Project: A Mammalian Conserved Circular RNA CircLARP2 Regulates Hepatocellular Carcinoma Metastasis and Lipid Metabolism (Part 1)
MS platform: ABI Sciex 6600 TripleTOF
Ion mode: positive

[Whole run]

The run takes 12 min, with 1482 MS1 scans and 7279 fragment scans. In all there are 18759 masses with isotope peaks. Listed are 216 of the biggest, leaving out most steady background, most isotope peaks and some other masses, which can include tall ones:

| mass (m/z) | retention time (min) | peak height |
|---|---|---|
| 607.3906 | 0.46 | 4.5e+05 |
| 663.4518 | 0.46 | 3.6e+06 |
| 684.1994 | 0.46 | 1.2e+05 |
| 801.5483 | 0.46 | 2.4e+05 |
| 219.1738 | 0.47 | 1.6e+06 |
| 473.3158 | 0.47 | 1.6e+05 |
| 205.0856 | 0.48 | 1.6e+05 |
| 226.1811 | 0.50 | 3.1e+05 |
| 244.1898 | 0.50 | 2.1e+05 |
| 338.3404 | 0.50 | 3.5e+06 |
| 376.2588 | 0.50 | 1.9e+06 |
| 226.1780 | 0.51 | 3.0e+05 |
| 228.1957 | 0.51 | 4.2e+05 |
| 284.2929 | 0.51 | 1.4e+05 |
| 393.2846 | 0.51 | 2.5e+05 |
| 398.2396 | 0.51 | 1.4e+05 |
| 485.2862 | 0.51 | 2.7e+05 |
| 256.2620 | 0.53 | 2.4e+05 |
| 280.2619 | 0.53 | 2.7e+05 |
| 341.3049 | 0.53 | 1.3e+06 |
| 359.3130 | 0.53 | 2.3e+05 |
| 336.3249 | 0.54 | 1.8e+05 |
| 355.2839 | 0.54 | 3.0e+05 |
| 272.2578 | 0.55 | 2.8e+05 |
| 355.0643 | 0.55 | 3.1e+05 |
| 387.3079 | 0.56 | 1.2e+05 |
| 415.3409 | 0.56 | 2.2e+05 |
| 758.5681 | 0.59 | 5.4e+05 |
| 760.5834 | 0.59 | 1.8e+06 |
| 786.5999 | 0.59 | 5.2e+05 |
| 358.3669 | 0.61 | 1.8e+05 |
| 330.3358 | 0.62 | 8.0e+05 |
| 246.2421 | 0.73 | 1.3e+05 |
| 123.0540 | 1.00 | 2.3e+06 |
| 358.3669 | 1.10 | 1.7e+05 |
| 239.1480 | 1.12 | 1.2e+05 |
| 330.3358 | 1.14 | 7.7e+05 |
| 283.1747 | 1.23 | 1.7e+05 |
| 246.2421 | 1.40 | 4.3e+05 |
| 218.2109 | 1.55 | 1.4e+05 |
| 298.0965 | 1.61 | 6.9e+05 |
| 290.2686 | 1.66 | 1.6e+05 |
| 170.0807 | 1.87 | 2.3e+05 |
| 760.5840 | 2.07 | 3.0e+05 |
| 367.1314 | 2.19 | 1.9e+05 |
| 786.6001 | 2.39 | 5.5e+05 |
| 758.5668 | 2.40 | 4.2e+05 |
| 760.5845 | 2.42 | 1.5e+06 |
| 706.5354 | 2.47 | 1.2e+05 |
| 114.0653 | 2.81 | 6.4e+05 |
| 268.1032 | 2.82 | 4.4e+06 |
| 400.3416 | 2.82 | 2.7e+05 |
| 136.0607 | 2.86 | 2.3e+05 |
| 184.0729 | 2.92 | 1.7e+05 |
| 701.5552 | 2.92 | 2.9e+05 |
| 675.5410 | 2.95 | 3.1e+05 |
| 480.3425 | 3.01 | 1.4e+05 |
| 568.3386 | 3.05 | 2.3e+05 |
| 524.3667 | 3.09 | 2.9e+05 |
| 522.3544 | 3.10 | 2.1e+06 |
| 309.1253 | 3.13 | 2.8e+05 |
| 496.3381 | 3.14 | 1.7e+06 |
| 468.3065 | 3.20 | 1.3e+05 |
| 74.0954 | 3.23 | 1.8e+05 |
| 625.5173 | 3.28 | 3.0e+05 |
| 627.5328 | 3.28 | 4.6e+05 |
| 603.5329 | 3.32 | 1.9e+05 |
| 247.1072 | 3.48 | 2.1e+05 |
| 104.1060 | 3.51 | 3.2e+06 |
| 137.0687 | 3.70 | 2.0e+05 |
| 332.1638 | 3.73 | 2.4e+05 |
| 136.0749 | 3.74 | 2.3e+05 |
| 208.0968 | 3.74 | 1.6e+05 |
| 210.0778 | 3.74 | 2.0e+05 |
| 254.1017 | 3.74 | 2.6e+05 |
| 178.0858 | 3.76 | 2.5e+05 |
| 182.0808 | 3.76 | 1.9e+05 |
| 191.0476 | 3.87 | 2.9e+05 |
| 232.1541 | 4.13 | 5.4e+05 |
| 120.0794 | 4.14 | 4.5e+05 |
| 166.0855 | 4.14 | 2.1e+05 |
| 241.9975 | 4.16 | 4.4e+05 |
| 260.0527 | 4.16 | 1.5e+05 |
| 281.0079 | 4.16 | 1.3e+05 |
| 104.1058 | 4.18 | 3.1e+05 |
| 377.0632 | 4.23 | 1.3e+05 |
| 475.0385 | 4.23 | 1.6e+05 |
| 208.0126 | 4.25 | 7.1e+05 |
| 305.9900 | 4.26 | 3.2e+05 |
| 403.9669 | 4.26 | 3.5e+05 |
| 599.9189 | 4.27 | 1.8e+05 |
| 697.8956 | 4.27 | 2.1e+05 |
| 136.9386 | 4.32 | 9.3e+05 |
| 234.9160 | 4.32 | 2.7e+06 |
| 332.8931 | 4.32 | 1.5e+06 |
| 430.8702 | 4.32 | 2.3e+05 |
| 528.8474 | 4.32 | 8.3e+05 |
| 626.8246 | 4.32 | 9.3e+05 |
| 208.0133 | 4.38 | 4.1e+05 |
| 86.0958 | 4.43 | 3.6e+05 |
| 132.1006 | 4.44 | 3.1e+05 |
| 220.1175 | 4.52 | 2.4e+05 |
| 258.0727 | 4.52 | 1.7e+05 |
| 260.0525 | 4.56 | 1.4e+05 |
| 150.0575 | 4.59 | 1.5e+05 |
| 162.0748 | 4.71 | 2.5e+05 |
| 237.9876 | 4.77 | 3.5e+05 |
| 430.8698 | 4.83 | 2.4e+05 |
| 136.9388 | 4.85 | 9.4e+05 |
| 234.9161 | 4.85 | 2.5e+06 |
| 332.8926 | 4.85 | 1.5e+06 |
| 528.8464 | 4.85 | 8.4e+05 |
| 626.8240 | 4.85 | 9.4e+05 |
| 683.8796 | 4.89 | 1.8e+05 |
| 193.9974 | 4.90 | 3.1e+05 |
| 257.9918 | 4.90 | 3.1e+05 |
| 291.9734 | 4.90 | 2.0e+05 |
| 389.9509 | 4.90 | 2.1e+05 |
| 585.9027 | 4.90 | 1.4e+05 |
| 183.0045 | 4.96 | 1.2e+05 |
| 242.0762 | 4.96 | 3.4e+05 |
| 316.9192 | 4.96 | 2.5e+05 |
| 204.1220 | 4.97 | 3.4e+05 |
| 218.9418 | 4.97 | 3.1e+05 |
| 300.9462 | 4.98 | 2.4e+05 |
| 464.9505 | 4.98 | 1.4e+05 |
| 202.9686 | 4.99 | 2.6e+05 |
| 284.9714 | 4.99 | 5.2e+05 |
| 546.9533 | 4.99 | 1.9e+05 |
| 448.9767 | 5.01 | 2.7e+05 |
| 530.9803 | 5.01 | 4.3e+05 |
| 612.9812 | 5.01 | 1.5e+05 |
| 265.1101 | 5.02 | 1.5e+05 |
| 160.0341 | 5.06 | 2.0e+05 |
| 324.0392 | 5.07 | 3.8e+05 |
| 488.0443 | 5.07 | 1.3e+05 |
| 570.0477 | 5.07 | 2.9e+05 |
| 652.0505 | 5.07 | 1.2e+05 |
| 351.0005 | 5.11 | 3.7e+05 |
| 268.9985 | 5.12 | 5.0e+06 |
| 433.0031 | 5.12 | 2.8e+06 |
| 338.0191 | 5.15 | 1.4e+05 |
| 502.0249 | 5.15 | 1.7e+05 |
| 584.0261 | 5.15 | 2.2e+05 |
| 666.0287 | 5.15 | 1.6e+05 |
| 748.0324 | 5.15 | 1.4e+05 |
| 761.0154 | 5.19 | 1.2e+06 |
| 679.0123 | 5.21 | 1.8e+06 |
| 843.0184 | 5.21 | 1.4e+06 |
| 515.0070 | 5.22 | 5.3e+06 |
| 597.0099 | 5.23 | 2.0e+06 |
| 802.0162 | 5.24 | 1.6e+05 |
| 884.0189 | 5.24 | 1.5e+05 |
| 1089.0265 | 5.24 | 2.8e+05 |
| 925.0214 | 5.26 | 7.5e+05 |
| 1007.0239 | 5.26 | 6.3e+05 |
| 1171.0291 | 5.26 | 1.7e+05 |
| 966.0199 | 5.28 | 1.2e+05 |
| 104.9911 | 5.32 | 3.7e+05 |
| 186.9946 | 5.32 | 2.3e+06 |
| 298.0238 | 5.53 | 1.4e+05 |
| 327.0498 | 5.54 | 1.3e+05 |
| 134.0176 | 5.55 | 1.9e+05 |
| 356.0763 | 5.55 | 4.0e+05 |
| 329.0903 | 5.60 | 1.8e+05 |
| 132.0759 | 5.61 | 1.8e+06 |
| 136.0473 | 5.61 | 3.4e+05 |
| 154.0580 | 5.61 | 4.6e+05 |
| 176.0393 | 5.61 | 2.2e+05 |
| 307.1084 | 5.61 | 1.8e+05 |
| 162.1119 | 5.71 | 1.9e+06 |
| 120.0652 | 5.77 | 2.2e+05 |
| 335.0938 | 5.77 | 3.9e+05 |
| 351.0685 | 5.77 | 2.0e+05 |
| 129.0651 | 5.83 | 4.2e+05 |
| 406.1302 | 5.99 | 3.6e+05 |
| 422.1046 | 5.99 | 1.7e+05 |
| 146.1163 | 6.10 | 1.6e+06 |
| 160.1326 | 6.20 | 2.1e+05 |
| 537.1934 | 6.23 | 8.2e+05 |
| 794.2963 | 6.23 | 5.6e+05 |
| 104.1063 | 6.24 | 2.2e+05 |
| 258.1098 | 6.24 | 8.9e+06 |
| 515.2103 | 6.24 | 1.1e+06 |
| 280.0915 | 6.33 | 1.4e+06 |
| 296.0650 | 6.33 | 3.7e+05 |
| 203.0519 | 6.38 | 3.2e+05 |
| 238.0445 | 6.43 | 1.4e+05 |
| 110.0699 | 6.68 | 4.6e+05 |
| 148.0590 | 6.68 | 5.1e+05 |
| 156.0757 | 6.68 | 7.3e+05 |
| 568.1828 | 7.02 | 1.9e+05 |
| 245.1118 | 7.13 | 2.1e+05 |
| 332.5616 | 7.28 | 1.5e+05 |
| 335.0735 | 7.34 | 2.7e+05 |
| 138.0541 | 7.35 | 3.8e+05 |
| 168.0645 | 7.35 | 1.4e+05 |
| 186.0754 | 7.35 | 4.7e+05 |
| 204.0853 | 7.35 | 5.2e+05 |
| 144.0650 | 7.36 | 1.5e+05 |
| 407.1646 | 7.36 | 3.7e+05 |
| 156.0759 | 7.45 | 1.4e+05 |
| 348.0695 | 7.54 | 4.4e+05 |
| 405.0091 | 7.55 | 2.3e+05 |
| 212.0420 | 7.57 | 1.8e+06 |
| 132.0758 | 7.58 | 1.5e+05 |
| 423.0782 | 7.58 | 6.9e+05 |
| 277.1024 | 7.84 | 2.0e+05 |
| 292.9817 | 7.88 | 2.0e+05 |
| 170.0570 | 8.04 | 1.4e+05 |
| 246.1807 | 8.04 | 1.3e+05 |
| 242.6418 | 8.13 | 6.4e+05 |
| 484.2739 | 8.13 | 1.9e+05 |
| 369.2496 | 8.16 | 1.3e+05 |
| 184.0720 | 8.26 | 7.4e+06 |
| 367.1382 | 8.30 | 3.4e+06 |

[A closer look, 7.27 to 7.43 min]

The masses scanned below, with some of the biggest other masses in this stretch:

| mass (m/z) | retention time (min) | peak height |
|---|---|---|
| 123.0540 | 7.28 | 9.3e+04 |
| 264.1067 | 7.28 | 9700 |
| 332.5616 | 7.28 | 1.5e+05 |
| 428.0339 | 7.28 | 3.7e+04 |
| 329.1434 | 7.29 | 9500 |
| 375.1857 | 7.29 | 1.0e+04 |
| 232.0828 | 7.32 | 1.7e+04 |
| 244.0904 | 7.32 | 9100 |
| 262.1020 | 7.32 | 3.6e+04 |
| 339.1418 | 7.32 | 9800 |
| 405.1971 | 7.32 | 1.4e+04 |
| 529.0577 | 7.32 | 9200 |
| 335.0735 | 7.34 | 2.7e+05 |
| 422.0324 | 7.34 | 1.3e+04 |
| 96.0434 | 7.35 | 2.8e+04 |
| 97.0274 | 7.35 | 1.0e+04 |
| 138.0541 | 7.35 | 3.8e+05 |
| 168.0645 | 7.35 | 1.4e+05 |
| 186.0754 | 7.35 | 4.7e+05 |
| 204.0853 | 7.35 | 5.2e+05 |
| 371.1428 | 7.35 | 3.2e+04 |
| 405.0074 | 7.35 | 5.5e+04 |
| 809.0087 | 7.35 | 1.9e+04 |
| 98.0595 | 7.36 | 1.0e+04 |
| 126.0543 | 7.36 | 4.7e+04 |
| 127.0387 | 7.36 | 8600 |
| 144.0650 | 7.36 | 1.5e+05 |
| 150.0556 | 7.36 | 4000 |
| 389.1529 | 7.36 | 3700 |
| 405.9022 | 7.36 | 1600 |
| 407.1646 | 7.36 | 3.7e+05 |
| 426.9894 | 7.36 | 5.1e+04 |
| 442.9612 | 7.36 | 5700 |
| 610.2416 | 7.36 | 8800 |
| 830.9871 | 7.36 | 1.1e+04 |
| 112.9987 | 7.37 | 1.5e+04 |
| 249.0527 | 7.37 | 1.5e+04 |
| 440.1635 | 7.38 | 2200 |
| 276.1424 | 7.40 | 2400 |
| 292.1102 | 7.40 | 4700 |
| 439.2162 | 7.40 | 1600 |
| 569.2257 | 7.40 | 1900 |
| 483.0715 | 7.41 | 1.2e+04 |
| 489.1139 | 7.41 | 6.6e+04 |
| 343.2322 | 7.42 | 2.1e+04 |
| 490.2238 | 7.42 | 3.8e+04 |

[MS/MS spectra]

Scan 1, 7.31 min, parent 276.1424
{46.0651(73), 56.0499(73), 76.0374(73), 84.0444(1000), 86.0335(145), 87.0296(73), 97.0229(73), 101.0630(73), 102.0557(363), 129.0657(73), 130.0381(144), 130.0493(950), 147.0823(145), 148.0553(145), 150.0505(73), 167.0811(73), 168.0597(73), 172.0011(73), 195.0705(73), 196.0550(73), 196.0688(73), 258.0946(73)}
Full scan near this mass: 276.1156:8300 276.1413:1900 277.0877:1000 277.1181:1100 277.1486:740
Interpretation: Fragments with one fitting formula: 102.0557 C4H8NO2+, 84.0444 C4H6NO+, 56.0499 C3H6N+, 46.0651 C2H8N+. Commonly read as 84.0444 (glutamate or glutamine fragment), though other structures fit. The spectrum may be mixed.

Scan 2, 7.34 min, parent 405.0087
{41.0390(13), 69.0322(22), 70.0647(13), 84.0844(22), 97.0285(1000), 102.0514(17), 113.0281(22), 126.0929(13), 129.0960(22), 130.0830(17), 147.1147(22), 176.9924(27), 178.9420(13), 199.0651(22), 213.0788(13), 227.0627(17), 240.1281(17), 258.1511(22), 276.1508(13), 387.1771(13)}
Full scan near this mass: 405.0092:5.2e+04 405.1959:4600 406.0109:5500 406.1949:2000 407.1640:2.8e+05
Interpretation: Uridine 5'-diphosphate, O=c1ccn(C2OC(COP(=O)(O)OP(=O)(O)O)C(O)C2O)c(=O)[nH]1 or a close isomer (C9H14N2O12P2, [M+H]+). Estimated probability 0.94. Class: Pyrimidine nucleotides.
Assigned peaks:
- 97.0285 C5H5O2+

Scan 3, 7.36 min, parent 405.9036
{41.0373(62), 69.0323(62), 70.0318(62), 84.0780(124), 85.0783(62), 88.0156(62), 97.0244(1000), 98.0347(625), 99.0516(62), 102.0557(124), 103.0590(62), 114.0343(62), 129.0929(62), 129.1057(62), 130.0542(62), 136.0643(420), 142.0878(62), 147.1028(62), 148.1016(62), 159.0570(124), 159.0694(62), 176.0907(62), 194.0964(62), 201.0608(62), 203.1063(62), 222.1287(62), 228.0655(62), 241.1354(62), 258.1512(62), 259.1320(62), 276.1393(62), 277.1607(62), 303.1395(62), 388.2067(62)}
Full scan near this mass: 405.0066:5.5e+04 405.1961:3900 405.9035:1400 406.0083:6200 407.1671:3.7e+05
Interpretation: Fragments with one fitting formula: 102.0557 C4H8NO2+, 41.0373 C3H5+. The spectrum may be mixed.

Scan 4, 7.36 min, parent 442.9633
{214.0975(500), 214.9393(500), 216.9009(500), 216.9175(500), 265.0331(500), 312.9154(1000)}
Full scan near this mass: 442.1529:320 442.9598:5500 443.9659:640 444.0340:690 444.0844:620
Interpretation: Elutes with scan 2, and together they fit one molecule, C9H14N2O12P2, as [M+H]+ there and [M+K]+ here. Likely Uridine 5'-diphosphate, O=c1ccn(C2OC(COP(=O)(O)OP(=O)(O)O)C(O)C2O)c(=O)[nH]1 (C9H14N2O12P2, [M+K]+). Estimated probability 0.82. Class: Pyrimidine nucleotides. Another ion of the same compound would help confirm this.

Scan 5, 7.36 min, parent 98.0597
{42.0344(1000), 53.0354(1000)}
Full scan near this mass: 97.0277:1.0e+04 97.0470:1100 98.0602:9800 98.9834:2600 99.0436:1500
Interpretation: Ion formula probably C5H8NO+. May be an in-source fragment. Estimated probability 0.75.
Assigned peaks:
- 42.0344 C2H4N+

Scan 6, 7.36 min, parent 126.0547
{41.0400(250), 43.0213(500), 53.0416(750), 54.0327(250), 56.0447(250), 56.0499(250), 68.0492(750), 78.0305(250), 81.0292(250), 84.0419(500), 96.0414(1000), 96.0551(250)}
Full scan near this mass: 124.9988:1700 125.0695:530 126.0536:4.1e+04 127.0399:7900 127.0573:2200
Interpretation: Ion formula probably C6H8NO2+. Some main peaks are unassigned, so the spectrum may be mixed.

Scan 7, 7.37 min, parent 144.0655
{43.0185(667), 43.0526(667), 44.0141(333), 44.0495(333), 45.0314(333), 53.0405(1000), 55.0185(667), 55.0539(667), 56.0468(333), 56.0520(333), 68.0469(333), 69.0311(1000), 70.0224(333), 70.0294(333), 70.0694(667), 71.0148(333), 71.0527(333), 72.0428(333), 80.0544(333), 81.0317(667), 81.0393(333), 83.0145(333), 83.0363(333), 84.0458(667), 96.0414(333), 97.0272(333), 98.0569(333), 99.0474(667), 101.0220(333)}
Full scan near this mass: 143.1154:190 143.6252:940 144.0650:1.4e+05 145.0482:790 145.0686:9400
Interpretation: Composition C6H10NO3+; not identified further. Some main peaks are unassigned, so the spectrum may be mixed.

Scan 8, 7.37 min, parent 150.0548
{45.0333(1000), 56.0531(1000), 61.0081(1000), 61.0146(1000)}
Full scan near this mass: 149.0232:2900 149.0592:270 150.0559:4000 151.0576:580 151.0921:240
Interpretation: Composition C8H8NO2+; not identified further. Another ion of the same compound would help confirm this. Estimated probability 0.97.
Assigned peaks:
- 45.0333 C2H5O+

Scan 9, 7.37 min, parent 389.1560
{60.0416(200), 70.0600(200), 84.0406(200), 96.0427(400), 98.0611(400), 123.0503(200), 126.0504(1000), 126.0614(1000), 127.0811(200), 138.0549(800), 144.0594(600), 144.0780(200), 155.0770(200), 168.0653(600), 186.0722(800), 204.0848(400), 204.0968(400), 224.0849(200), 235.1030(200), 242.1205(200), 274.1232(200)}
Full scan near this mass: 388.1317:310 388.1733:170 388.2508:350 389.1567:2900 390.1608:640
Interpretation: Ion formula probably C16H25N2O9+. This scan alone may not settle the call. Some main peaks are unassigned, so the spectrum may be mixed.

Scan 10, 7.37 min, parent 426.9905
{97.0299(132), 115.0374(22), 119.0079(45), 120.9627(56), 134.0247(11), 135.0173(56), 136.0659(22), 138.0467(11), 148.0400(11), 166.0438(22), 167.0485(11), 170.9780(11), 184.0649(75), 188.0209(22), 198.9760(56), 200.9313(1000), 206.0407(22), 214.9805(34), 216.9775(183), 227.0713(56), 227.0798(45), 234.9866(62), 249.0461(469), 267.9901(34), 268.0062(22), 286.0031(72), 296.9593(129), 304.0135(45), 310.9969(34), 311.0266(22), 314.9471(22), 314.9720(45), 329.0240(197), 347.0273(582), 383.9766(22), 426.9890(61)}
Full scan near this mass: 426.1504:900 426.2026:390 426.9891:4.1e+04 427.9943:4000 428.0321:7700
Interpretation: Elutes with scan 2, and the two masses fit one molecule, C9H14N2O12P2, as [M+H]+ there and [M+Na]+ here. C9H14N2O12P2, [M+Na]+: Uridine 5'-diphosphate or an isomer (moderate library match). O=c1ccn(C2OC(COP(=O)(O)OP(=O)(O)O)C(O)C2O)c(=O)[nH]1.
Assigned peaks:
- 426.9890 C9H14N2NaO12P2+ (precursor)
- 347.0273 C9H13N2NaO9P+
- 119.0079 C2H3N2O4+

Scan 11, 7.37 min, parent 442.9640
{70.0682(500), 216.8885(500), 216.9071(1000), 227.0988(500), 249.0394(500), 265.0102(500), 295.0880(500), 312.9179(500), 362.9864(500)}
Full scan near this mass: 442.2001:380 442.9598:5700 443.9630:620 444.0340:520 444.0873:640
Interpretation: Appears at about the same time as scan 2, and together they fit one molecule, C9H14N2O12P2, as [M+H]+ there and [M+K]+ here. Likely Uridine 5'-diphosphate, O=c1ccn(C2OC(COP(=O)(O)OP(=O)(O)O)C(O)C2O)c(=O)[nH]1 (C9H14N2O12P2, [M+K]+). Estimated probability 0.82. Class: Pyrimidine nucleotides. Another ion of the same compound would help confirm this.
Assigned peaks:
- 312.9179 C7H4KN2O6P2+
- 265.0102 C8H10O8P+

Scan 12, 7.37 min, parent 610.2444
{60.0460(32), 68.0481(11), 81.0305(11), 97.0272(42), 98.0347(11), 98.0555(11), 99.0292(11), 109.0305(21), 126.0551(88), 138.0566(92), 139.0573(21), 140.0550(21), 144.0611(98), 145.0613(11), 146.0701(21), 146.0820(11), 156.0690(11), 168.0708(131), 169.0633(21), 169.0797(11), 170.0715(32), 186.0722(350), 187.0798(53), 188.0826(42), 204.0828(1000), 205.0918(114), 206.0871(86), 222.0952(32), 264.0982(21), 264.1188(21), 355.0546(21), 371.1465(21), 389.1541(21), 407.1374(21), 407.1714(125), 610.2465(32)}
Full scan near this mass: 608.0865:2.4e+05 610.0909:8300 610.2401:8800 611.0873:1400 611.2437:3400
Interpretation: Ion formula probably C24H40N3O15+. The spectrum may be mixed.

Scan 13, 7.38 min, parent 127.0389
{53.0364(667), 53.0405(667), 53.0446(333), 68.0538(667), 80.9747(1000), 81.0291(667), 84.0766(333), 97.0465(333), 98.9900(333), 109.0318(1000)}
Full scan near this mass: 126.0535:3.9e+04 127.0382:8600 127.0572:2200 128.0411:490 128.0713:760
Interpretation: Composition C6H7O3+; not identified further. Some main peaks are unassigned, so the spectrum may be mixed.

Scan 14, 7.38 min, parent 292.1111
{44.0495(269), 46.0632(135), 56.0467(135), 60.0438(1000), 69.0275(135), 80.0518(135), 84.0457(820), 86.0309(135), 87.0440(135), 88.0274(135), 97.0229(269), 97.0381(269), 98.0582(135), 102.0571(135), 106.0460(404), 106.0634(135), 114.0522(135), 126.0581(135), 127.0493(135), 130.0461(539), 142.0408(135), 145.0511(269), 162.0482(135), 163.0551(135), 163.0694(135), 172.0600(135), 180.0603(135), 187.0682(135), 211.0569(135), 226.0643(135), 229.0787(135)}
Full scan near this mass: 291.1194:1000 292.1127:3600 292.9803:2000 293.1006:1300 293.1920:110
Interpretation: Ion formula probably C10H18N3O7+. This spectrum alone may not be enough to confirm it. Estimated probability 0.54.
Possible structures for C10H17N3O7 [M+H]+ (probability):
- NC(=O)CN(CCN(CC(=O)O)CC(=O)O)CC(=O)O (30%)
- not listed (70%)
Assigned peaks:
- 211.0569 C5H11N2O7+
- 180.0603 C4H10N3O5+
- 172.0600 C7H10NO4+
- 127.0493 C5H7N2O2+
- 97.0381 C4H5N2O+
- 87.0440 C4H7O2+
- 84.0457 C4H6NO+
- 60.0438 C2H6NO+
- 44.0495 C2H6N+

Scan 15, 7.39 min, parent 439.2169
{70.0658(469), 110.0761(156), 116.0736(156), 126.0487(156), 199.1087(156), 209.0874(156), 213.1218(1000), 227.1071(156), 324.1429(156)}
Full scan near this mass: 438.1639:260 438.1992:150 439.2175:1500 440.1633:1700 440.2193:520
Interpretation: C20H31N4O7+; most likely C20H30N4O7 as [M+H]+. No structure assigned. Estimated probability 0.80.
Possible structures for C20H30N4O7 [M+H]+ (probability):
- O=C(O)CCC(NC(=O)C1CCCN1)C(=O)N1CCCC1C(=O)N1CCCC1C(=O)O (in silico) (11%)
- NC(CCC(=O)O)C(=O)N1CCCC1C(=O)N1CCCC1C(=O)N1CCCC1C(=O)O (in silico) (8%)
- not listed (81%)
Assigned peaks:
- 324.1429 C16H22NO6+
- 227.1071 C15H15O2+
- 213.1218 C10H17N2O3+
- 209.0874 C5H13N4O5+
- 199.1087 C9H15N2O3+
- 70.0658 C4H8N+

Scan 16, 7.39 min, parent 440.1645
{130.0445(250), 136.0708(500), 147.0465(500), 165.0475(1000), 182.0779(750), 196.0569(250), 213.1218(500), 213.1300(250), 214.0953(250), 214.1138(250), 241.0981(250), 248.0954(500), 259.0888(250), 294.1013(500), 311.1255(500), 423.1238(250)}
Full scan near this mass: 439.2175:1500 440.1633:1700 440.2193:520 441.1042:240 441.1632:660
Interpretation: Ion formula probably C19H26N3O9+. Estimated probability 0.74.
Possible structures for C19H25N3O9 [M+H]+ (probability):
- Glu-Glu-Tyr, NC(CCC(=O)O)C(=O)NC(CCC(=O)O)C(=O)NC(Cc1ccc(O)cc1)C(=O)O (9%)
- NC(CCC(=O)NC(CCC(=O)NC(Cc1ccc(O)cc1)C(=O)O)C(=O)O)C(=O)O (in silico) (8%)
- NC(CCC(=O)NC(CCC(=O)O)C(=O)NC(Cc1ccc(O)cc1)C(=O)O)C(=O)O (in silico) (6%)
- not listed (77%)
Assigned peaks:
- 311.1255 C14H19N2O6+
- 241.0981 C14H13N2O2+
- 213.1218 C10H17N2O3+
- 196.0569 C4H10N3O6+
- 182.0779 C4H12N3O5+
- 136.0708 C3H10N3O3+

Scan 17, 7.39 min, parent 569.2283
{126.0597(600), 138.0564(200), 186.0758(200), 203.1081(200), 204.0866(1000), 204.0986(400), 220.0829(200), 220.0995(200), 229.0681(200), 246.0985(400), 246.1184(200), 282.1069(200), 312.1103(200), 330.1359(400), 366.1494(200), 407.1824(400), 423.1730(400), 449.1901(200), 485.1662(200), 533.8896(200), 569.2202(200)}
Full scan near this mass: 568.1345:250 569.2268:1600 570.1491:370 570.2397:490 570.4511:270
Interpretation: Ion formula probably C22H33N8O10+. Another ion of the same compound would help confirm this. Estimated probability 0.59.
Assigned peaks:
- 423.1730 C16H23N8O6+
- 282.1069 C12H16N3O5+
- 246.1184 C8H16N5O4+
- 203.1081 C13H15O2+

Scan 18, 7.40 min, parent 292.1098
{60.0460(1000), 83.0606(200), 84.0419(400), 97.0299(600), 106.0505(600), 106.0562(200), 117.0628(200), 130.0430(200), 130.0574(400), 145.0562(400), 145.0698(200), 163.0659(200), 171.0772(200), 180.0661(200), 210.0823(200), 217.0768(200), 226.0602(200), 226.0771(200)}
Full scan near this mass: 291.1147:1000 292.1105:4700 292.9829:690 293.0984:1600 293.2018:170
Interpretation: Precursor loses C2H5NO2 to 217.0768, C5H7NO3 to 163.0659, C6H10O5 to 130.0574. Fragments with one fitting formula: 83.0606 C4H7N2+.

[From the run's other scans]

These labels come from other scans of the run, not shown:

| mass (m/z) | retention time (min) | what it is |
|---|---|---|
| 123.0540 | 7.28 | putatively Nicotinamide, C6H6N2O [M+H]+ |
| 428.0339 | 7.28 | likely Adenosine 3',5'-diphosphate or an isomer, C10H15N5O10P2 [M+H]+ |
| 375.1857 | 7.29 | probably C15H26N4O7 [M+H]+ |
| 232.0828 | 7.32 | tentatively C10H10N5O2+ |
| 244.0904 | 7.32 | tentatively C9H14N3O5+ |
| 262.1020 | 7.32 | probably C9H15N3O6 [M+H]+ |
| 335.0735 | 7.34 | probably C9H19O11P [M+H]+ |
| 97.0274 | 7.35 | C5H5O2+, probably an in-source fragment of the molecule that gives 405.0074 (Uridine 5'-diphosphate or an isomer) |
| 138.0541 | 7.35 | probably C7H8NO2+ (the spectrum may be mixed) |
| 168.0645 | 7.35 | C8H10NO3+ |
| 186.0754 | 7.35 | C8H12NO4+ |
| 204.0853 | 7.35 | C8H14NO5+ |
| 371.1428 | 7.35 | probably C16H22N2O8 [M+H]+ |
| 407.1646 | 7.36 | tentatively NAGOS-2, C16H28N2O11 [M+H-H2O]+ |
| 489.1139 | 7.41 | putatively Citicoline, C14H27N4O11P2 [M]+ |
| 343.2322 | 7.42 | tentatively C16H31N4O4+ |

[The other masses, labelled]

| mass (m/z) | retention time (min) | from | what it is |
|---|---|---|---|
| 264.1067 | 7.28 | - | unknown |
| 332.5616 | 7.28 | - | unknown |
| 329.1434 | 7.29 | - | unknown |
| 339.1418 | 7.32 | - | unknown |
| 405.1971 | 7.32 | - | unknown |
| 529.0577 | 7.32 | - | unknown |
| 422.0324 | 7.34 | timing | probably [M+NH4]+ of the molecule that gives 405.0074 (Uridine 5'-diphosphate or an isomer) |
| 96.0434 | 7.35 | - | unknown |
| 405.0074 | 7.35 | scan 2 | Uridine 5'-diphosphate or an isomer, C9H14N2O12P2 [M+H]+ |
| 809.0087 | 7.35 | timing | probably [2M+H]+ of the molecule that gives 405.0074 (Uridine 5'-diphosphate or an isomer) |
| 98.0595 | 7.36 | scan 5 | tentatively C5H8NO+ |
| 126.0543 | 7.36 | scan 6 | tentatively C6H8NO2+ (the spectrum may be mixed) |
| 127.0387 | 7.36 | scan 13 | probably C6H7O3+ (the spectrum may be mixed) |
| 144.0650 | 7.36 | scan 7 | probably C6H10NO3+ (the spectrum may be mixed) |
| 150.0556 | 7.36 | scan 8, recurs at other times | probably C8H8NO2+ (perhaps background, or a peak's tail) |
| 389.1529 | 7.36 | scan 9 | tentatively C16H25N2O9+ (the spectrum may be mixed) |
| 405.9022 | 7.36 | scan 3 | unknown |
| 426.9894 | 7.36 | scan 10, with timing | probably [M+Na]+ of the molecule that gives 405.0074 (Uridine 5'-diphosphate or an isomer) |
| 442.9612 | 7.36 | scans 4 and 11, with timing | probably [M+K]+ of the molecule that gives 405.0074 (Uridine 5'-diphosphate or an isomer) |
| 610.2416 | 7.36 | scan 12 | tentatively C24H40N3O15+ (the spectrum may be mixed) |
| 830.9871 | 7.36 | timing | probably [2M+Na]+ of the molecule that gives 405.0074 (Uridine 5'-diphosphate or an isomer) |
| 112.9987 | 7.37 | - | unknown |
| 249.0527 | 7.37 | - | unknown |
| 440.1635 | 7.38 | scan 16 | tentatively C19H26N3O9+ |
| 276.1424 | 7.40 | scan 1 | unknown |
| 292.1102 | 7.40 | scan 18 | unknown |
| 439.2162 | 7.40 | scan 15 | probably C20H30N4O7 [M+H]+ |
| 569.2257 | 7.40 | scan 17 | tentatively C22H33N8O10+ |
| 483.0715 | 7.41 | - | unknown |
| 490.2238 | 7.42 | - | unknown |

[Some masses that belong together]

- At 7.35 min, 7 masses probably come from one molecule, Uridine 5'-diphosphate or an isomer (C9H14N2O12P2): 405.0074 [M+H]+, 426.9894 [M+Na]+, 422.0324 [M+NH4]+, 442.9612 [M+K]+, 809.0087 [2M+H]+, 830.9871 [2M+Na]+ and 97.0274 fragment.